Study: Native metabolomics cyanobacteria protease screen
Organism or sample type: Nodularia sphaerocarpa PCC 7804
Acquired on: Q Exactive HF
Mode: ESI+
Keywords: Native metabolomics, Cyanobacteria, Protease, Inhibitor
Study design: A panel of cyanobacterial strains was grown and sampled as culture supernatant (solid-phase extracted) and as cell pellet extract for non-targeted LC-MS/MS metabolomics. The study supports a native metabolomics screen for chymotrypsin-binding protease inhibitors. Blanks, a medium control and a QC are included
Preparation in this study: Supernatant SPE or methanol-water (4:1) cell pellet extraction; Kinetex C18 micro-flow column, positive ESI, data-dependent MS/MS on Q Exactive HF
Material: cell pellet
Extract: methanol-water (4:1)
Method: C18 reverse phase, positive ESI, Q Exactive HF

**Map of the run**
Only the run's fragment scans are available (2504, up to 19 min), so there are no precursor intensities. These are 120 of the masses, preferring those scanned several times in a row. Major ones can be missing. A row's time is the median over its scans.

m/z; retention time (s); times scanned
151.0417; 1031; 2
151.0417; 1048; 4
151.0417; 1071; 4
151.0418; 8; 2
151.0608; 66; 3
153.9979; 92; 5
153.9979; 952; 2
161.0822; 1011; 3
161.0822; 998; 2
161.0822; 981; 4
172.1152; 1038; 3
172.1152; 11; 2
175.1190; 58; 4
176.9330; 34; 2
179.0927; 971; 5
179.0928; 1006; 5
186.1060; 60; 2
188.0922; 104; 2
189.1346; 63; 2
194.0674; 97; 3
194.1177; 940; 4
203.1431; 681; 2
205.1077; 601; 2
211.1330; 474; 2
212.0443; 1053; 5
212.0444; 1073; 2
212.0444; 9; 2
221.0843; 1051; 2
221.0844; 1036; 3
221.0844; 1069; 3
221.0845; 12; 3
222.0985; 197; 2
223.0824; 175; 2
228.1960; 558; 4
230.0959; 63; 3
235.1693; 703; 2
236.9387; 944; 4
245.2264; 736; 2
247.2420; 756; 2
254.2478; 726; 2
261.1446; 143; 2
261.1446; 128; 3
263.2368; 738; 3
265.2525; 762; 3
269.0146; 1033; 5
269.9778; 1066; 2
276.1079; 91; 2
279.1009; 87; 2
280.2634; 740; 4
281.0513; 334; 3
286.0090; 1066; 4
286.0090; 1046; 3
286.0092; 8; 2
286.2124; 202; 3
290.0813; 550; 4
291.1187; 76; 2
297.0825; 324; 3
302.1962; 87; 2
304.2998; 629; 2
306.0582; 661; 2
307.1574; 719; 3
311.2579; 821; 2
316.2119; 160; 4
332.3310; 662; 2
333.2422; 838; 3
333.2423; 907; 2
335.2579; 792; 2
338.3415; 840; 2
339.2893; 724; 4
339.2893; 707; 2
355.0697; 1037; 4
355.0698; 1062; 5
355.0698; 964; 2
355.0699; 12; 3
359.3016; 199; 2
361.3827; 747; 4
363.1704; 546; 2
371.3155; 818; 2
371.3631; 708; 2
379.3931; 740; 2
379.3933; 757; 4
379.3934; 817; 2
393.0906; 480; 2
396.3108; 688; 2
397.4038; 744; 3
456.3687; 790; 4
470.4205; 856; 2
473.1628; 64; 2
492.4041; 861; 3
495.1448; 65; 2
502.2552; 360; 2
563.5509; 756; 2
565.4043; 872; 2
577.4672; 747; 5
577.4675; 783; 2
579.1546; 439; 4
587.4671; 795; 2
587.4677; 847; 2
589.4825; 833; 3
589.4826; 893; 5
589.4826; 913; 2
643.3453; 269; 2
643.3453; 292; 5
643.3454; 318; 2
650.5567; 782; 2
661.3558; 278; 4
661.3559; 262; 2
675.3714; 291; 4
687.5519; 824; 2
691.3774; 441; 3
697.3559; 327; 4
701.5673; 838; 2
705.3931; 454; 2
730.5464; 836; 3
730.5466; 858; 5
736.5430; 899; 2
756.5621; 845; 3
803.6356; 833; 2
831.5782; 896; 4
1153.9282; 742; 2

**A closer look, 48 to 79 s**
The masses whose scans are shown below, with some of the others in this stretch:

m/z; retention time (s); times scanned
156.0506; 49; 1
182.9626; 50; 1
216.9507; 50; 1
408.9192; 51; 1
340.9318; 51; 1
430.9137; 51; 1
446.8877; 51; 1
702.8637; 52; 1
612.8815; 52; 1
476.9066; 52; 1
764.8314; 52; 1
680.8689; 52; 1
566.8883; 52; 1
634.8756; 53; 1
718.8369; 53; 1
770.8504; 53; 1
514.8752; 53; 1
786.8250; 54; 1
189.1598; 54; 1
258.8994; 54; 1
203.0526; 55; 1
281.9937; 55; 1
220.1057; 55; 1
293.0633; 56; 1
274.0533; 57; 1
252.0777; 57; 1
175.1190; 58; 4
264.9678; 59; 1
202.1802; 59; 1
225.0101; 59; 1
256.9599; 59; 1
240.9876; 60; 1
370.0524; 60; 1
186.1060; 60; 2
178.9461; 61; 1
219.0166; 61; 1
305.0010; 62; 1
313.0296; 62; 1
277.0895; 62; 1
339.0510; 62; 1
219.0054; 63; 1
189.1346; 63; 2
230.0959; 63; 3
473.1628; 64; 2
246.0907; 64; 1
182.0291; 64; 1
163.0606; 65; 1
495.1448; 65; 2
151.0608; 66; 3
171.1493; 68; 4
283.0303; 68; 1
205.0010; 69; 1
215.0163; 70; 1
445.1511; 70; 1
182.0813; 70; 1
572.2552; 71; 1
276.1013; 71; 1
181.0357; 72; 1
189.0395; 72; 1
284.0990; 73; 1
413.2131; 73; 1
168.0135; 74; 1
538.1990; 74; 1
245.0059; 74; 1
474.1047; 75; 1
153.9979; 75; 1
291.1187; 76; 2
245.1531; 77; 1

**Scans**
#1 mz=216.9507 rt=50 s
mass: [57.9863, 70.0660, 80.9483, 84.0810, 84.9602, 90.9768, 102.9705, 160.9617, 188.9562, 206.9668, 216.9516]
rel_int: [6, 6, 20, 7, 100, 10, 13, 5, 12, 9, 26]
Reads as inorganic or metal-containing ion.

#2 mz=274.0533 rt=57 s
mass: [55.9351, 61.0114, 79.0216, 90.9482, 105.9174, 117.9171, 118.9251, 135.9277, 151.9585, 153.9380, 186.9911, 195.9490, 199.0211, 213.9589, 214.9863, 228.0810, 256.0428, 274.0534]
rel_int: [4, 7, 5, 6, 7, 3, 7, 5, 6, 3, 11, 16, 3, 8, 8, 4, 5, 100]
Neutral losses: H2O to 256.0428, C2H5NO2 to 199.0211.

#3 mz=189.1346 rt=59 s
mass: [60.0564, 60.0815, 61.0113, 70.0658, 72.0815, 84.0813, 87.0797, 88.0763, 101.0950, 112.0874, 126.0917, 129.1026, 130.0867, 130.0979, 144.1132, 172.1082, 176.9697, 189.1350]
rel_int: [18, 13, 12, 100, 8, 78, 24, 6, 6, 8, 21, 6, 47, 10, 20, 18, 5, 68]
Best ion formula, uncertain: C7H17N4O2+. The call may need more than this one scan.
Peak assignments: m/z 60.0815 C3H10N+; m/z 70.0658 C4H8N+; m/z 72.0815 C4H10N+; m/z 84.0813 C5H10N+; m/z 88.0763 C4H10NO+; m/z 112.0874 C5H10N3+ (C2H7NO2 lost); m/z 129.1026 C6H13N2O+ (CH4N2O lost); m/z 130.0867 C6H12NO2+ (CH5N3 lost); m/z 130.0979 C5H12N3O+ (C2H5NO lost); m/z 144.1132 C6H14N3O+ (CH3NO lost); m/z 172.1082 C7H14N3O2+ (NH3 lost); m/z 189.1350 precursor

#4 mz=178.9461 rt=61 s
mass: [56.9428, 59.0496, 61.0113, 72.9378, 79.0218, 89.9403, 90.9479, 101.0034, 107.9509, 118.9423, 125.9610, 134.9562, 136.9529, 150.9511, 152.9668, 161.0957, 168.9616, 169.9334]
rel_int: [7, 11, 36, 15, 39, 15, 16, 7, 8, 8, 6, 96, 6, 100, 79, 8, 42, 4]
Reads as inorganic or metal-containing ion.

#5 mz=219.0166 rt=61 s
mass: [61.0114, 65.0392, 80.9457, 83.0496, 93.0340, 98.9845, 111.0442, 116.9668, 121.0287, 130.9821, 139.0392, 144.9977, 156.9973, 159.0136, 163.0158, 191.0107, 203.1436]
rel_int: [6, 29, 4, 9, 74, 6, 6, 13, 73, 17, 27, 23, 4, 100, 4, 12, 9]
By mass alone: 139.0392 C7H7O3+, 111.0442 C6H7O2+, 83.0496 C5H7O+, 65.0392 C5H5+.

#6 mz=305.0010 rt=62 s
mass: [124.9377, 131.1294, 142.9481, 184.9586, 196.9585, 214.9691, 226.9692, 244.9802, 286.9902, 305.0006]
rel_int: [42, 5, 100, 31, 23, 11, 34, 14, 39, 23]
Reads as inorganic or metal-containing ion.

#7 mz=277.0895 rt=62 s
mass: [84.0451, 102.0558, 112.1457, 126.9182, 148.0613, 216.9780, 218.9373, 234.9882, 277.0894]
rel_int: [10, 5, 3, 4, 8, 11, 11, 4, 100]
Composition C9H18NaO8+; not identified further. Another ion of the same compound would help confirm this.

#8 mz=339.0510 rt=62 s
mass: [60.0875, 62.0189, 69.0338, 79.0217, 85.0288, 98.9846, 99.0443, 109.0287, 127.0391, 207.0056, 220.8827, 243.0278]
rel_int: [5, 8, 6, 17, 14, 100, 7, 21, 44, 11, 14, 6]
Candidate ion formulas, none certain: C13H16NaO7S+, score 0.34. By mass alone: 127.0391 C6H7O3+, 109.0287 C6H5O2+, 99.0443 C5H7O2+, 85.0288 C4H5O2+, 69.0338 C4H5O+.

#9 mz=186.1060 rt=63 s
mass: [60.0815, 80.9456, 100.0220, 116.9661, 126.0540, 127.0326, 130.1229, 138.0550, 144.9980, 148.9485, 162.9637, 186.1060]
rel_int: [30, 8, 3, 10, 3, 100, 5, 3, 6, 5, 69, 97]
Best ion formula, uncertain: C8H16N3S+. May be an in-source fragment.
Peak assignments: m/z 60.0815 C3H10N+; m/z 127.0326 C5H7N2S+ (C3H9N lost); m/z 186.1060 precursor

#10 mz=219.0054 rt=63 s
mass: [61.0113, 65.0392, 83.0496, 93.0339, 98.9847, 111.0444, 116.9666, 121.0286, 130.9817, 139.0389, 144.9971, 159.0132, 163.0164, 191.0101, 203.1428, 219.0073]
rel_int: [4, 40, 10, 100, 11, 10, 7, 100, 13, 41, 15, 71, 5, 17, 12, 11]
Best ion formula, uncertain: C7H8O6P+.
Peak assignments: m/z 65.0392 C5H5+; m/z 83.0496 C5H7O+; m/z 93.0339 C6H5O+; m/z 98.9847 H4O4P+; m/z 111.0444 C6H7O2+; m/z 121.0286 C7H5O2+ (H3PO4 lost); m/z 139.0389 C7H7O3+ (HPO3 lost); m/z 163.0164 C5H8O4P+ (C2O2 lost); m/z 191.0101 C6H8O5P+ (CO lost); m/z 219.0073 precursor

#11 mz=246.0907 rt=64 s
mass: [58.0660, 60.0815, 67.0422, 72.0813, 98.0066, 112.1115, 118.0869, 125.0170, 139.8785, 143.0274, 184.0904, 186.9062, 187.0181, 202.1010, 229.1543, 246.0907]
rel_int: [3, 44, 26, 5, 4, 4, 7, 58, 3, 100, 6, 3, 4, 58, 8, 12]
C9H16N3O3S+; most likely C9H16N3O3S as [M]+. No structure assigned. Class: Carboxylic acids and derivatives.
Possible structures (probability): C[N+](C)(C)C(C(=O)[O-])C(O)c1c[nH]c(=S)[nH]1 as [M+H]+ (0.27); C[N+](C)(C)C(Cc1cnc(SO)[nH]1)C(=O)O as [M]+ (0.21); not listed (0.52)
Peak assignments: m/z 60.0815 C3H10N+; m/z 72.0813 C4H10N+; m/z 98.0066 C4H4NS+; m/z 112.1115 C7H14N+; m/z 118.0869 C5H12NO2+; m/z 125.0170 C5H5N2S+; m/z 143.0274 C5H7N2OS+; m/z 184.0904 C8H14N3S+ (CH2O3 lost); m/z 202.1010 C8H16N3OS+ (CO2 lost); m/z 246.0907 precursor

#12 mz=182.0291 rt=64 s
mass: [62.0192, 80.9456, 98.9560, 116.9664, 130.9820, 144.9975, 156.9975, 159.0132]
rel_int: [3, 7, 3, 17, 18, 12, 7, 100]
Reads as inorganic or metal-containing ion. A better scan would help confirm this.

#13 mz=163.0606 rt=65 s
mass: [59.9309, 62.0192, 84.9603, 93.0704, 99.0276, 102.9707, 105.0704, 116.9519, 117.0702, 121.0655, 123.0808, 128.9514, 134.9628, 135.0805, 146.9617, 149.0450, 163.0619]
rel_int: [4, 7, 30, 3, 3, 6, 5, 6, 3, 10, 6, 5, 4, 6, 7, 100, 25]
Reads as siloxane background ion.

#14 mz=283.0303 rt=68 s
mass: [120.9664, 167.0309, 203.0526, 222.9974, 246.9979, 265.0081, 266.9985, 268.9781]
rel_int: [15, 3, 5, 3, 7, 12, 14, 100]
Reads as inorganic or metal-containing ion.

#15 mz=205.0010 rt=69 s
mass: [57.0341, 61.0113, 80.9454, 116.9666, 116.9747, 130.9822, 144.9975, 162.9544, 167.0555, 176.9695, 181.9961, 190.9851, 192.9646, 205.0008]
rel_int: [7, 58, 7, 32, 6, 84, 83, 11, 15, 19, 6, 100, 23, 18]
Reads as inorganic or metal-containing ion.

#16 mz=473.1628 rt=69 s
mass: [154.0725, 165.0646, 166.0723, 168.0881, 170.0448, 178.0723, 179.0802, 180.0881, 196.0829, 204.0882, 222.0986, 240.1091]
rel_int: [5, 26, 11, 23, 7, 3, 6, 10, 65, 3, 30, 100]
Candidate ion formulas, none certain: C17H25N6O10+, score 0.28. By mass alone: 168.0881 C6H10N5O+, 166.0723 C6H8N5O+.

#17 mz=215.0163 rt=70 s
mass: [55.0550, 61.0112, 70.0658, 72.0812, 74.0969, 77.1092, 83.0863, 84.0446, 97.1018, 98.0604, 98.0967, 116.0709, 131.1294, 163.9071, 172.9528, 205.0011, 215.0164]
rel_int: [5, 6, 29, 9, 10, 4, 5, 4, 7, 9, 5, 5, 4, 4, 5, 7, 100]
Reads as inorganic or metal-containing ion. A better scan would help confirm this.

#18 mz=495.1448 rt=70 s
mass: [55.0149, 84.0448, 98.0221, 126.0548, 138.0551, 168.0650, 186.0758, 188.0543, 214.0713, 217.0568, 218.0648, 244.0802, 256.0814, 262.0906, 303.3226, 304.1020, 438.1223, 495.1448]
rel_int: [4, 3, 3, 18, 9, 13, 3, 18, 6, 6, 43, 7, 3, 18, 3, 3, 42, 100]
By mass alone: 138.0551 C7H8NO2+, 84.0448 C4H6NO+.

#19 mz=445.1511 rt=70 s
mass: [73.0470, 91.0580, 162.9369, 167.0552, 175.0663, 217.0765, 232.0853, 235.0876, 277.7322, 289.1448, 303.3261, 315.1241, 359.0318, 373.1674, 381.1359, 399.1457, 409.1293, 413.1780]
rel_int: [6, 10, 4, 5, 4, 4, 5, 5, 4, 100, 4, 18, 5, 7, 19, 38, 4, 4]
Candidate ion formulas, none certain: C24H21N4O5+, score 0.47. Neutral losses: CH2O2 to 399.1457, CH2O2 + H2O to 381.1359.

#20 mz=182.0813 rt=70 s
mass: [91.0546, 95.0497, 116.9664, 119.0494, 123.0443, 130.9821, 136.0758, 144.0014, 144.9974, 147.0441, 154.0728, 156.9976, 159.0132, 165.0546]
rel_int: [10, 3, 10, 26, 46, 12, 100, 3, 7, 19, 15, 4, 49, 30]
Likely Tyrosine, NC(Cc1ccc(O)cc1)C(=O)O (C9H11NO3, [M+H]+). Class: Carboxylic acids and derivatives.
Possible structures for C9H11NO3 [M+H]+ (probability): Tyrosine, NC(Cc1ccc(O)cc1)C(=O)O (0.87); not listed (0.13)
Peak assignments: m/z 91.0546 C7H7+ benzyl/tropylium; m/z 119.0494 C8H7O+ (CH5NO2 lost); m/z 123.0443 C7H7O2+ (C2H5NO lost); m/z 136.0758 C8H10NO+ tyrosine immonium; m/z 147.0441 C9H7O2+ (H2O + NH3 lost); m/z 165.0546 C9H9O3+ (NH3 lost)

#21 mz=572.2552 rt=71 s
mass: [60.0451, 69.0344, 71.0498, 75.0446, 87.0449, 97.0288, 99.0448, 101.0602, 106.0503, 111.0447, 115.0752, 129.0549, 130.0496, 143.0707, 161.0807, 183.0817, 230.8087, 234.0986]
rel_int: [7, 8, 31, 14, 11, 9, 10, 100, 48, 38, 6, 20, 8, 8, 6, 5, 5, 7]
Candidate ion formulas, none certain: C23H42NO15+, score 0.89. Assuming C23H42NO15+: fragments: 234.0986 C9H16NO6+, 183.0817 C13H11O+, 161.0807 C7H13O4+, 143.0707 C7H11O3+, 129.0549 C6H9O3+, 115.0752 C6H11O2+, 111.0447 C6H7O2+, 101.0602 C5H9O2+, 99.0448 C5H7O2+, 97.0288 C5H5O2+, 87.0449 C4H7O2+, 75.0446 C3H7O2+, 71.0498 C4H7O+, 69.0344 C4H5O+.

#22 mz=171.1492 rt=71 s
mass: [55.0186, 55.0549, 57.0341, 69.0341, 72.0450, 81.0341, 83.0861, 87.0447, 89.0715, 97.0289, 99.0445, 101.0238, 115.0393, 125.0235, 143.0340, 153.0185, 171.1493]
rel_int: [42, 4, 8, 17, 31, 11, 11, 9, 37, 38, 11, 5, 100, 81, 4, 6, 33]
Composition C9H19N2O+; not identified further. Much of the strong signal is not assigned to this ion.

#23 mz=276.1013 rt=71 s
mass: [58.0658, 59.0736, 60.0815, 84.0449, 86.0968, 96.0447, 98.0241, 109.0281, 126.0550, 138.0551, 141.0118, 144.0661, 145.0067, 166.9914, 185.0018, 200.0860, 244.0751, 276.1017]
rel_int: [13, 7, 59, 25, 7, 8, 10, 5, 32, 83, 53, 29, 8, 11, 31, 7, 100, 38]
Neutral losses: CH4O to 244.0751. By mass alone: 144.0661 C6H10NO3+, 138.0551 C7H8NO2+, 126.0550 C6H8NO2+, 98.0241 C4H4NO2+, 96.0447 C5H6NO+, 86.0968 C5H12N+, 84.0449 C4H6NO+. Often a marker: 84.0449 (glutamate or glutamine fragment); isomers are possible.

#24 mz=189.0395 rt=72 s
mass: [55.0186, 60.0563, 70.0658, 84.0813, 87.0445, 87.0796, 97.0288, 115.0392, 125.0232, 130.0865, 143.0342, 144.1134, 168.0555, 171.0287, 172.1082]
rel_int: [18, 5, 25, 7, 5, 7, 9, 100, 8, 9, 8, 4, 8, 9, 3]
Neutral losses: C2H2O3 to 115.0392. By mass alone: 143.0342 C6H7O4+, 125.0232 C6H5O3+, 115.0392 C5H7O3+, 97.0288 C5H5O2+.

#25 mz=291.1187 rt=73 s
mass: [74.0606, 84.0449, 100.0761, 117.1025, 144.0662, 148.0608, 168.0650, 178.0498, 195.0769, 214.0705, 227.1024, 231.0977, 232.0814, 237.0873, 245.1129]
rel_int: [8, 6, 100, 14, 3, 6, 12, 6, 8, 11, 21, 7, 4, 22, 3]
C11H19N2O7+; most likely C11H18N2O7 as [M+H]+. No structure assigned. Class: Carboxylic acids and derivatives.
Possible structures for C11H18N2O7 [M+H]+ (probability): CC(=O)NCCCNC(=O)CC(O)(CC(=O)O)C(=O)O (in silico) (0.13); not listed (0.87)
Peak assignments: m/z 74.0606 C3H8NO+; m/z 84.0449 C4H6NO+; m/z 100.0761 C5H10NO+; m/z 117.1025 C5H13N2O+; m/z 148.0608 C5H10NO4+; m/z 178.0498 C9H8NO3+; m/z 195.0769 C9H11N2O3+; m/z 227.1024 C10H15N2O4+ (CH2O2 + H2O lost); m/z 231.0977 C9H15N2O5+ (C2H4O2 lost); m/z 232.0814 C9H14NO6+ (C2H5NO lost); m/z 237.0873 C11H13N2O4+ (3 H2O lost)

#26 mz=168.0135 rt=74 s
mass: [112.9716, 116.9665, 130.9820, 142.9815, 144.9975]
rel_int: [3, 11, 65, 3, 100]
Reads as inorganic or metal-containing ion. A better scan would help confirm this.

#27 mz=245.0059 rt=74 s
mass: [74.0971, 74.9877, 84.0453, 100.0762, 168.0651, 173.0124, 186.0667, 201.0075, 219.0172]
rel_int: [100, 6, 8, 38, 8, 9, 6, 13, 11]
No confident match or formula.

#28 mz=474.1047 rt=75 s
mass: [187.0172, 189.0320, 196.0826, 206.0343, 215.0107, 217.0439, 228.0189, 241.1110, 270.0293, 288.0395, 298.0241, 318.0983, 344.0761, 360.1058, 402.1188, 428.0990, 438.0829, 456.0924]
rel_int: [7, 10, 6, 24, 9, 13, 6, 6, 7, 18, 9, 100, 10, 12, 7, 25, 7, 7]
Reads as metal adduct ion.

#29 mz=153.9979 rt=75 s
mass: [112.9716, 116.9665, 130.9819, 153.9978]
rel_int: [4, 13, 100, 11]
Reads as inorganic or metal-containing ion.

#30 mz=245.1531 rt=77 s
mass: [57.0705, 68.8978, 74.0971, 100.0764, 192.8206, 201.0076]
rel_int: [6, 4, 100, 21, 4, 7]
By mass alone: 74.0971 C4H12N+, 57.0705 C4H9+.

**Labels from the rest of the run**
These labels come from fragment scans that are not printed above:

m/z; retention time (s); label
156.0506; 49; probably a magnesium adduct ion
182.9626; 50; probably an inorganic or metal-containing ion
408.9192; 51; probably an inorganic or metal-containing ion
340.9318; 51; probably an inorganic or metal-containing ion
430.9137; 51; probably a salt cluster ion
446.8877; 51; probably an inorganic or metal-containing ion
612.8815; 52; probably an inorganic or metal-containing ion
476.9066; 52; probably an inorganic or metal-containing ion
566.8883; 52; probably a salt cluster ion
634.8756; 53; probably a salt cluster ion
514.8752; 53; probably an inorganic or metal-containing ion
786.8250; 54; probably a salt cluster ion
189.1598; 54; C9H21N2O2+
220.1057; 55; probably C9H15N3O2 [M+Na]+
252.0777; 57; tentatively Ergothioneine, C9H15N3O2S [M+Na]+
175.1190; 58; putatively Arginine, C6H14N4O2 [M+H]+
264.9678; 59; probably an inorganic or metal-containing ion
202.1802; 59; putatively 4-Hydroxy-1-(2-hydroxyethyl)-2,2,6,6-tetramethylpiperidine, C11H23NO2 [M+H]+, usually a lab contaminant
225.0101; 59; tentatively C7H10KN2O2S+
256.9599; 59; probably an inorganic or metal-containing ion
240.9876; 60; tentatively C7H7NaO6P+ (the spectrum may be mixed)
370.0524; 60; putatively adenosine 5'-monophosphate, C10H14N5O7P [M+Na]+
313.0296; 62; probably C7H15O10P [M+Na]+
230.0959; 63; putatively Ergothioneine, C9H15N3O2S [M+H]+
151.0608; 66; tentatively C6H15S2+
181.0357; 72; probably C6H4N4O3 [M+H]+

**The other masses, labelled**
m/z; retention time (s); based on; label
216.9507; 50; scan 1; probably an inorganic or metal-containing ion
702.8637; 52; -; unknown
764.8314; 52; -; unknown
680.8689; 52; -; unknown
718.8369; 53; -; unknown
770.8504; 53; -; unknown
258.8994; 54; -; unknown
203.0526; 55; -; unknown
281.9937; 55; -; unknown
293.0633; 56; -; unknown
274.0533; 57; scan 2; unknown
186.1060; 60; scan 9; tentatively C8H16N3S+
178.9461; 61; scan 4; probably an inorganic or metal-containing ion
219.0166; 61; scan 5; unknown
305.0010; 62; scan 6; probably an inorganic or metal-containing ion
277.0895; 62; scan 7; probably C9H18NaO8+
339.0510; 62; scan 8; unknown
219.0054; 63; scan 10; tentatively C7H8O6P+
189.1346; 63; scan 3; tentatively C7H17N4O2+
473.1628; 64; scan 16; unknown
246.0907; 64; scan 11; probably C9H16N3O3S [M]+
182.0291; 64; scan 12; probably an inorganic or metal-containing ion
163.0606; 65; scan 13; probably a siloxane background ion
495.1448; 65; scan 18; unknown
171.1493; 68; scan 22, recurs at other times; probably C9H19N2O+ (the spectrum may be mixed) (perhaps background, or a peak's tail)
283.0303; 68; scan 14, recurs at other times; probably an inorganic or metal-containing ion (perhaps background, or a peak's tail)
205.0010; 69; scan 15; probably an inorganic or metal-containing ion
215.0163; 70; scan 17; probably an inorganic or metal-containing ion
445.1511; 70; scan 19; unknown
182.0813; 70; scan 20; likely Tyrosine, C9H11NO3 [M+H]+
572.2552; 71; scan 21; unknown
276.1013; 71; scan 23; unknown
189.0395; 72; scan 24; unknown
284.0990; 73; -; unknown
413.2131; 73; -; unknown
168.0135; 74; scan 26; probably an inorganic or metal-containing ion
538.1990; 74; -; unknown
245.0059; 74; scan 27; unknown
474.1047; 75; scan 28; probably a metal adduct ion
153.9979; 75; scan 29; probably an inorganic or metal-containing ion
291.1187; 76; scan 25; probably C11H18N2O7 [M+H]+
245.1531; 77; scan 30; unknown